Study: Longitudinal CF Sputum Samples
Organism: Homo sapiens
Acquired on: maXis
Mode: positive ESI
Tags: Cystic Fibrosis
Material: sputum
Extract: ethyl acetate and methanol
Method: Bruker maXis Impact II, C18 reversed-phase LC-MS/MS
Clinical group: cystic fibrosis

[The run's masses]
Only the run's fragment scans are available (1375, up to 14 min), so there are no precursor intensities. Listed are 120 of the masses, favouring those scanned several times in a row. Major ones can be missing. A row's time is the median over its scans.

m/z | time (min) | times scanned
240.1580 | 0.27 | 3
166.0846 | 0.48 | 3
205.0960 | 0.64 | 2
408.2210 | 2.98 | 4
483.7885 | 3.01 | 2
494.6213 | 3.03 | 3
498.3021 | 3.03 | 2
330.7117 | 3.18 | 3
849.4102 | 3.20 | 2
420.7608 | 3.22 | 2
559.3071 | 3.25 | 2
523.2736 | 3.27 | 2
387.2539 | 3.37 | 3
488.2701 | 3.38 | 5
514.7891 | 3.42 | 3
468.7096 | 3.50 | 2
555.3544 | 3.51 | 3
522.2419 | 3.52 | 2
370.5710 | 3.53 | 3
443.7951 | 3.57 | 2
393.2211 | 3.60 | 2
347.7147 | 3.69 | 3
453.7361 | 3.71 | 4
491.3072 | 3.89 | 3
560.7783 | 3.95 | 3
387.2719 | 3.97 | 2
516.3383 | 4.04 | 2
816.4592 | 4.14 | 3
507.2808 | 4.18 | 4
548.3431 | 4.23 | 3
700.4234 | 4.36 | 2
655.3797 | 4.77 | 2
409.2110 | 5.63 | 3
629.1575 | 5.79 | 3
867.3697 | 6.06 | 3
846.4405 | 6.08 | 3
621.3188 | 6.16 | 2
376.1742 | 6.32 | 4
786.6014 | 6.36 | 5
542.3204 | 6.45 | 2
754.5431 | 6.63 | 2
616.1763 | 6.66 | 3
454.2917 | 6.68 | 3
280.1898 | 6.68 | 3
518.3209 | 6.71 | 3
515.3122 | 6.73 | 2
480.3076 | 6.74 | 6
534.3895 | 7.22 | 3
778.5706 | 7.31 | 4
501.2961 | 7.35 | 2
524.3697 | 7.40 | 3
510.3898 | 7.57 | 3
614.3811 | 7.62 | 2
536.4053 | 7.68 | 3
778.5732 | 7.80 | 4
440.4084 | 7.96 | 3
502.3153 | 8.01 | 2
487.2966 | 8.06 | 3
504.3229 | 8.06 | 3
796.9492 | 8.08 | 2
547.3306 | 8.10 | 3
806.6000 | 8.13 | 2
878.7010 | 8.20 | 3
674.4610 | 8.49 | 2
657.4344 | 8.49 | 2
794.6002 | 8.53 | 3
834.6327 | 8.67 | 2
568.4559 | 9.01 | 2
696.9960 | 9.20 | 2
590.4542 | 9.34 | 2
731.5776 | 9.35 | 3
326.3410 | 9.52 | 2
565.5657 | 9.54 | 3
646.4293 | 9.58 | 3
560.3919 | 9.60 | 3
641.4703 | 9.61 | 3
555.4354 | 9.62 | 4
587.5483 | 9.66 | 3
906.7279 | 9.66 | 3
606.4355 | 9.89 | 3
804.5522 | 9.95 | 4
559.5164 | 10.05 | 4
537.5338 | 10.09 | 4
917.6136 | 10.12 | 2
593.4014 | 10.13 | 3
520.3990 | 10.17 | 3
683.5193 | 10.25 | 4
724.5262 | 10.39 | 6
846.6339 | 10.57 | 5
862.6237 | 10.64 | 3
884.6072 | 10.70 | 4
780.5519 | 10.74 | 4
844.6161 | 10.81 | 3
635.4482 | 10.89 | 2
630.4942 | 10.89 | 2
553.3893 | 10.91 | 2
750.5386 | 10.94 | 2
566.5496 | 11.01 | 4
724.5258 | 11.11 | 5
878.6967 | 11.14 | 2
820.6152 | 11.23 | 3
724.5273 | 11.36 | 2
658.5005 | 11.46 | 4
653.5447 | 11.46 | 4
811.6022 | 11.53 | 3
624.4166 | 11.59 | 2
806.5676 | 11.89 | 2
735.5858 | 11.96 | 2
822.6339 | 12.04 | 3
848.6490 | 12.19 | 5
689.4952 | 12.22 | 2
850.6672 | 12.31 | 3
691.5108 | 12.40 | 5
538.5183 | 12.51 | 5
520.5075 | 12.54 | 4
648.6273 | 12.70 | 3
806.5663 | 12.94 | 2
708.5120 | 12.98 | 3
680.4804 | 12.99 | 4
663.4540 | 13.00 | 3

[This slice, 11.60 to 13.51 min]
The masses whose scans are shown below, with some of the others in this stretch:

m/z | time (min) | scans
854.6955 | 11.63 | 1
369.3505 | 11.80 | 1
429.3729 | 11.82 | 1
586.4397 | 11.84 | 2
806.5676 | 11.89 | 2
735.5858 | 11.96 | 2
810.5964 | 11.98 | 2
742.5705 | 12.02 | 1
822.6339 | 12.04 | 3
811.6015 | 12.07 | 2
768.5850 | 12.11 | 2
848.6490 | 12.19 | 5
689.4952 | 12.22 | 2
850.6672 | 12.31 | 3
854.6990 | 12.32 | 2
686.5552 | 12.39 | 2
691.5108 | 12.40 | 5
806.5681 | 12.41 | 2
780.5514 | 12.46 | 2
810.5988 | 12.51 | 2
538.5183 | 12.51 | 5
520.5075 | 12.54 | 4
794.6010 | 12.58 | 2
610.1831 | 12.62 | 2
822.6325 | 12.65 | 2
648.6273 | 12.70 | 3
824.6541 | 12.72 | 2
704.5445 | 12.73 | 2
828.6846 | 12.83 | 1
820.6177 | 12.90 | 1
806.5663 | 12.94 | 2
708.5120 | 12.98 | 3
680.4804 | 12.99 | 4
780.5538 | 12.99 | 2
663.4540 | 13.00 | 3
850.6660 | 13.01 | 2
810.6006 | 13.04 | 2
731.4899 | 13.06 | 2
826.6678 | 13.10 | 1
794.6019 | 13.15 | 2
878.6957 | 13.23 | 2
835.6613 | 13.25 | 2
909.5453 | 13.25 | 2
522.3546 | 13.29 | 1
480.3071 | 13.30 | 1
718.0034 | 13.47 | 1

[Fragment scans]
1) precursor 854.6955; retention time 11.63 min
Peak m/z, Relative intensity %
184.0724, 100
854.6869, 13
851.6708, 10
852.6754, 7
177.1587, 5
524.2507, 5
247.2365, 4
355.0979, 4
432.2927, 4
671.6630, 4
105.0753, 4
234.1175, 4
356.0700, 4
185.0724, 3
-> ether phosphatidylcholine; PC O-42:3; C50H96NO7P; [M+H]+. Only the total of carbons and double bonds is known.

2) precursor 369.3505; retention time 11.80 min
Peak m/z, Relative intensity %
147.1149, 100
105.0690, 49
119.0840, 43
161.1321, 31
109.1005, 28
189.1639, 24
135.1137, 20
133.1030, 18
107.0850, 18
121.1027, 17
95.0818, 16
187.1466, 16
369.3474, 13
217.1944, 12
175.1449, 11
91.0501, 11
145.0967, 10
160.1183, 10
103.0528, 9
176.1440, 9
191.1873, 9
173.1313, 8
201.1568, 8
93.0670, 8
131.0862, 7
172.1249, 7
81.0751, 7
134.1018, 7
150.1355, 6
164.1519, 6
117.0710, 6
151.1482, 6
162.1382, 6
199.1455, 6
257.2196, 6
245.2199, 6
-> Ion formula C27H45+; adduct and structure open. Class: Steroids and steroid derivatives.
Fragment ions:
- 369.3474: C27H45+ precursor
- 217.1944: C16H25+
- 187.1466: C14H19+
- 173.1313: C13H17+
- 161.1321: C12H17+
- 147.1149: C11H15+
- 119.0840: C9H11+
- 109.1005: C8H13+
- 107.0850: C8H11+
- 105.0690: C8H9+
- 103.0528: C8H7+

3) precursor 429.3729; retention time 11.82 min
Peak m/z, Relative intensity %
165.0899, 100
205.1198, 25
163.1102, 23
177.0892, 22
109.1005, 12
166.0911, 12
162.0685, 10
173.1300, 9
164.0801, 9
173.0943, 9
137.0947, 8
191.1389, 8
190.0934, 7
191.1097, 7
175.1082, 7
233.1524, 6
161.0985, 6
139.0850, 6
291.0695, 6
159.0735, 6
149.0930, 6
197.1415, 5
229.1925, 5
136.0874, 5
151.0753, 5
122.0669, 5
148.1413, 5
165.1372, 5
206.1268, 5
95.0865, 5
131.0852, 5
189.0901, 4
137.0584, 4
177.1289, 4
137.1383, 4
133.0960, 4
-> Ion formula C29H49O2+; adduct and structure open.
Fragment ions:
- 233.1524: C15H21O2+
- 229.1925: C17H25+
- 205.1198: C13H17O2+
- 189.0901: C12H13O2+
- 177.0892: C11H13O2+
- 173.0943: C12H13O+
- 165.0899: C10H13O2+
- 163.1102: C11H15O+
- 137.0947: C9H13O+
- 137.0584: C8H9O2+
- 131.0852: C10H11+
- 109.1005: C8H13+

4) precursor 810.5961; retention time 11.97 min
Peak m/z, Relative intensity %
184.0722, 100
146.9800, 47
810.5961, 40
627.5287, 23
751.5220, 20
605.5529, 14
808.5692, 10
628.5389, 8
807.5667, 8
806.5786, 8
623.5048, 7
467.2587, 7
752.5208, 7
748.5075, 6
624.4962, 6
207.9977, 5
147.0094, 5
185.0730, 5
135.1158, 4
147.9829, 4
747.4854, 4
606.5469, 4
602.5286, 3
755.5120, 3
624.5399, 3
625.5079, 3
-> Ion formula C44H86NNaO8P+; adduct and structure open. Class: Glycerophospholipids.
Fragment ions:
- 810.5961: C44H86NNaO8P+ precursor
- 751.5220: C41H77NaO8P+
- 207.9977: C3H8NNaO6P+
- 146.9800: C2H5NaO4P+
- 135.1158: C10H15+

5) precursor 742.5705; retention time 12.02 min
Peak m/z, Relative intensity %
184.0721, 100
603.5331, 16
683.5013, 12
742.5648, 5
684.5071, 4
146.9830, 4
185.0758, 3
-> C42H81NO7P+; most likely C42H80NO7P as [M+H]+. No structure assigned. Class: Glycerophospholipids.
Fragment ions:
- 742.5648: C42H81NO7P+ precursor
- 603.5331: C39H71O4+
- 146.9830: C4H4O4P+

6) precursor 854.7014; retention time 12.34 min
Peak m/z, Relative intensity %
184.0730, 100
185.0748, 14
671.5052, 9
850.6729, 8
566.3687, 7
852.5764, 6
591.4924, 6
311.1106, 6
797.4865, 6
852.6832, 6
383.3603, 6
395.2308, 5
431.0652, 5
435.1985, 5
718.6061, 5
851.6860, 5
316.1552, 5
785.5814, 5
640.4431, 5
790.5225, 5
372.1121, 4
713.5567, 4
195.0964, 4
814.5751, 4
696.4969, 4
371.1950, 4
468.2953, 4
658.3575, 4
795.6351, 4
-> [M+H]+ of PC O-42:3, C50H96NO7P (rule-based lipid annotation).
Fragment ions:
- 395.2308: C22H36O4P+
- 371.1950: C19H32O5P+

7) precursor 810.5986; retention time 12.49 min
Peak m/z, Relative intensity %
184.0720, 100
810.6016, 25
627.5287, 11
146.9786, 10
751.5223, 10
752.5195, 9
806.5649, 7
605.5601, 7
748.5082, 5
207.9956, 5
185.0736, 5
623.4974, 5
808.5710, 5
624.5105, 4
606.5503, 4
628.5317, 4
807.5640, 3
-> Ion formula C44H86NNaO8P+; adduct and structure open. Class: Glycerophospholipids.
Fragment ions:
- 810.6016: C44H86NNaO8P+ precursor
- 751.5223: C41H77NaO8P+
- 207.9956: C3H8NNaO6P+

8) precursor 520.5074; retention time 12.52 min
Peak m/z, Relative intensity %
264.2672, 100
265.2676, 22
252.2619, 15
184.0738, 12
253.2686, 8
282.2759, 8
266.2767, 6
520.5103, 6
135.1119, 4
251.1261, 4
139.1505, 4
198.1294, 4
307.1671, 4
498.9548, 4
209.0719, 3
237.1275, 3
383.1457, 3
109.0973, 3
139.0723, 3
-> ceramide; Cer 18:1;O2/16:0; C34H67NO3; [M+H-H2O]+.
Fragment ions:
- 520.5103: C34H66NO2+ precursor
- 282.2759: C18H36NO+
- 264.2672: C18H34N+

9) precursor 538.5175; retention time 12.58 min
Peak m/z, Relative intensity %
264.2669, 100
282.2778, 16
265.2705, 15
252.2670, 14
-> Appears at about the same time as scan 8, and the two masses fit one molecule, C34H67NO3, as [M+H-H2O]+ there and [M+H]+ here. [M+H]+ of Cer 18:1;O2/16:0, C34H67NO3 (rule-based lipid annotation).
Fragment ions:
- 282.2778: C18H36NO+
- 264.2669: C18H34N+
- 252.2670: C17H34N+

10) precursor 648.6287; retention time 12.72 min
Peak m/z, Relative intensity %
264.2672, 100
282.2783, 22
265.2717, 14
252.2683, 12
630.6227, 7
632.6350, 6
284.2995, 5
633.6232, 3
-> ceramide; Cer 18:1;O2/24:1; C42H81NO3; [M+H]+. Double-bond positions are not determined.
Fragment ions:
- 282.2783: C18H36NO+
- 264.2672: C18H34N+
- 252.2683: C17H34N+

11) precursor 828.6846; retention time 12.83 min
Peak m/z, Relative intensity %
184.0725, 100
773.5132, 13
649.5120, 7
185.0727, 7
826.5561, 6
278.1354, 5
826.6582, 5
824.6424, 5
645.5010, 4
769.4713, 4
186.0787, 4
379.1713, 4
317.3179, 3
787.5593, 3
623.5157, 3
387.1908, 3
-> Lipid: PC O-40:2 (C48H94NO7P, [M+H]+). Only the total of carbons and double bonds is known.
Fragment ions:
- 649.5120: C36H74O7P+
- 278.1354: C15H20NO4+

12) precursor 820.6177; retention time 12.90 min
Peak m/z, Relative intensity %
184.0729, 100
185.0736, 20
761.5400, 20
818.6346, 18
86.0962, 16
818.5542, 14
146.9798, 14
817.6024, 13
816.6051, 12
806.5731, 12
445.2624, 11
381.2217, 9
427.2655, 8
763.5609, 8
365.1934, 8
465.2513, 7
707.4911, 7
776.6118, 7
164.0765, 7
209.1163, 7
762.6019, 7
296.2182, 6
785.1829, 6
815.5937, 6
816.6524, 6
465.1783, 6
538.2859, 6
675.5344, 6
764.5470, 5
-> C48H87NO7P+; most likely C48H86NO7P as [M+H]+. No structure assigned. Class: Glycerophospholipids.
Fragment ions:
- 761.5400: C45H78O7P+
- 209.1163: C12H17O3+
- 86.0962: C5H12N+

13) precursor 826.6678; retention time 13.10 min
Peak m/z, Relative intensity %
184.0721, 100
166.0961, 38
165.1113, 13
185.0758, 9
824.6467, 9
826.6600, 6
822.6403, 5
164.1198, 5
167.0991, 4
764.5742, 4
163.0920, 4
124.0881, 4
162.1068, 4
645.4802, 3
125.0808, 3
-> ether phosphatidylcholine; PC O-40:3; C48H92NO7P; [M+H]+. Only the total of carbons and double bonds is known.
Fragment ions:
- 826.6600: C48H93NO7P+ precursor
- 165.1113: C7H17O4+

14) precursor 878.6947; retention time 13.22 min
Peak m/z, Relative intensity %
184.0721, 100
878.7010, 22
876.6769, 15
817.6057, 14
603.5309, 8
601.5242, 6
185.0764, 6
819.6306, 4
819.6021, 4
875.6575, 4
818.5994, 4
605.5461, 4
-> [M+H]+ of PC O-44:5, C52H96NO7P (rule-based lipid annotation). Sum composition; the individual chains are not resolved.
Fragment ions:
- 878.7010: C52H97NO7P+ precursor
- 603.5309: C39H71O4+

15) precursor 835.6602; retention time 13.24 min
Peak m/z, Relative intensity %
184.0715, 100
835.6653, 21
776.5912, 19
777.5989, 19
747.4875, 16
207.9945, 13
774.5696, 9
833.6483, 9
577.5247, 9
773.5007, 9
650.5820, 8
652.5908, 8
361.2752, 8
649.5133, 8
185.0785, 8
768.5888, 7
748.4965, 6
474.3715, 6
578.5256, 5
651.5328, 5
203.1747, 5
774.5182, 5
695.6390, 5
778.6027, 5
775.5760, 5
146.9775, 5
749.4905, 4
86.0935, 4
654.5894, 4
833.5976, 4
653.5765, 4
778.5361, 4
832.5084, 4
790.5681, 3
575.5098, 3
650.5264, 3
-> Ion formula C47H93N2NaO6P+; adduct and structure open. Class: Sphingolipids.
Fragment ions:
- 835.6653: C47H93N2NaO6P+ precursor
- 776.5912: C44H84NNaO6P+

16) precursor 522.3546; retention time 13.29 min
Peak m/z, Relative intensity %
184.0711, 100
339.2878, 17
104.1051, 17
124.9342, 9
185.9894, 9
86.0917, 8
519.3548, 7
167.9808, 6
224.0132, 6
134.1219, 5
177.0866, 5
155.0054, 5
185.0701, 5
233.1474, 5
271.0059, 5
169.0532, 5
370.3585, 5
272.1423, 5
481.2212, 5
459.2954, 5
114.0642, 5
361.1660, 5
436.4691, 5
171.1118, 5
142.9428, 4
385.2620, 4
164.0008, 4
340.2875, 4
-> lysophosphatidylcholine; LPC 18:1; C26H52NO7P; [M+H]+.
Fragment ions:
- 339.2878: C21H39O3+

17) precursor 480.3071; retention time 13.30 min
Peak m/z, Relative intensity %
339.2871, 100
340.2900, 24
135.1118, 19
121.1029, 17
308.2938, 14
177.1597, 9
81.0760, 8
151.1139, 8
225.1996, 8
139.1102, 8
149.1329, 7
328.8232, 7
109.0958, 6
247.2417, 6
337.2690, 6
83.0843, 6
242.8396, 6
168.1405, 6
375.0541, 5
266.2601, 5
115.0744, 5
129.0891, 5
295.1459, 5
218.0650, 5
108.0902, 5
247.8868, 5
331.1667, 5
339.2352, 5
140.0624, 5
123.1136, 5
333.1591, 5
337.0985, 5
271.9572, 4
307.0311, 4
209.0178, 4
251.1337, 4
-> lysophosphatidylethanolamine; LPE 18:1; C23H46NO7P; [M+H]+.
Fragment ions:
- 339.2871: C21H39O3+
- 308.2938: C20H38NO+
- 247.2417: C18H31+
- 139.1102: C9H15O+
- 129.0891: C7H13O2+
- 115.0744: C6H11O2+
- 83.0843: C6H11+

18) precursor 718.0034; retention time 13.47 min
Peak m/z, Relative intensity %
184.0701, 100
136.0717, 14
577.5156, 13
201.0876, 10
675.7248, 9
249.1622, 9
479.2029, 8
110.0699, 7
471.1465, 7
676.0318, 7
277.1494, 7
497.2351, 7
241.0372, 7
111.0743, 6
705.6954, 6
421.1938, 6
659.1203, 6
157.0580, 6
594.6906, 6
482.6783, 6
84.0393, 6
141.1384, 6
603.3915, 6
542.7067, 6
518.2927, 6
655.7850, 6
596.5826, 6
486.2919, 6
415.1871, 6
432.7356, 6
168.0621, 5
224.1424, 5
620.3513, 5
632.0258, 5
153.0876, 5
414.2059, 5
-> By mass alone: 141.1384 C8H17N2+, 110.0699 C5H8N3+.

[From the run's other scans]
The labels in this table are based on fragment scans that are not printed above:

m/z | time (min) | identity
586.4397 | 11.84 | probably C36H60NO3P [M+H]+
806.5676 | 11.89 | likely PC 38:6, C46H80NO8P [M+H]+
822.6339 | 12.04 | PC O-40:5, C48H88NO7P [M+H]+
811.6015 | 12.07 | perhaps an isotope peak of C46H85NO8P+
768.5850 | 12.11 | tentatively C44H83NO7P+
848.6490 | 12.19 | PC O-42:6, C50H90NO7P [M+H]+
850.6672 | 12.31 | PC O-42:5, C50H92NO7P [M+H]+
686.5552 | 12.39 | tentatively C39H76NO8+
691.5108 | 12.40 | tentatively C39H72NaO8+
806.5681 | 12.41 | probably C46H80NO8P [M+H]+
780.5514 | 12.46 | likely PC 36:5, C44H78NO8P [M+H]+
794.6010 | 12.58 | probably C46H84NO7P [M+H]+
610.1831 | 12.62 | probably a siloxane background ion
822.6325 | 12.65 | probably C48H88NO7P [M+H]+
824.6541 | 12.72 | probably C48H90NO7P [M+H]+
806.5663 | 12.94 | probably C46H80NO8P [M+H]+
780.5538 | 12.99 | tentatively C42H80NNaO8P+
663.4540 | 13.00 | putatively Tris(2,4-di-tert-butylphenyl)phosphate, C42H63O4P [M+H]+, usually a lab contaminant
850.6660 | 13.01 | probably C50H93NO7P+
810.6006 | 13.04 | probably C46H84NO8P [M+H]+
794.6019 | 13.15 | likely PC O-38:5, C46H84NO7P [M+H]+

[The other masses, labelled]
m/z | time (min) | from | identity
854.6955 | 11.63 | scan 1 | PC O-42:3, C50H96NO7P [M+H]+
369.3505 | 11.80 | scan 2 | C27H45+
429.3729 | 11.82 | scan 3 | C29H49O2+
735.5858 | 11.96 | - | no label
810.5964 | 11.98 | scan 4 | C44H86NNaO8P+
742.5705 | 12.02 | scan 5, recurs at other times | probably C42H80NO7P [M+H]+ (perhaps background, or a peak's tail)
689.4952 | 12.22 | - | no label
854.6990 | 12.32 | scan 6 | PC O-42:3, C50H96NO7P [M+H]+
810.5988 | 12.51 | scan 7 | C44H86NNaO8P+
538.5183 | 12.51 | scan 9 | Cer 18:1;O2/16:0, C34H67NO3 [M+H]+
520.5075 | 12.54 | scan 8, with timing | probably [M+H-H2O]+ of the molecule that gives 538.5183 (Cer 18:1;O2/16:0)
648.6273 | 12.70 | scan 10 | Cer 18:1;O2/24:1, C42H81NO3 [M+H]+
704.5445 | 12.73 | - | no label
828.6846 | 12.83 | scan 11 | PC O-40:2, C48H94NO7P [M+H]+
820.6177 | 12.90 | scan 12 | probably C48H86NO7P [M+H]+
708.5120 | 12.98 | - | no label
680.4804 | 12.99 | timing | probably [M+NH4]+ of the molecule that gives 663.4540 (putatively Tris(2,4-di-tert-butylphenyl)phosphate), usually a lab contaminant
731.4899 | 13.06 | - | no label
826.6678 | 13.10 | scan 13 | PC O-40:3, C48H92NO7P [M+H]+
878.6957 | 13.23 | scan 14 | PC O-44:5, C52H96NO7P [M+H]+
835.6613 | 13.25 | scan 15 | C47H93N2NaO6P+
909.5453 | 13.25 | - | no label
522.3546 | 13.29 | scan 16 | LPC 18:1, C26H52NO7P [M+H]+
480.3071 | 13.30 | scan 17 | LPE 18:1, C23H46NO7P [M+H]+
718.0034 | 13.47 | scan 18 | no label

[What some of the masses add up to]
- At 12.51 min, 2 masses probably come from one molecule, Cer 18:1;O2/16:0 (C34H67NO3): 538.5183 [M+H]+ and 520.5075 [M+H-H2O]+.
- At 13.00 min, 2 masses probably come from one molecule, putatively Tris(2,4-di-tert-butylphenyl)phosphate (C42H63O4P), usually a lab contaminant: 663.4540 [M+H]+ and 680.4804 [M+NH4]+.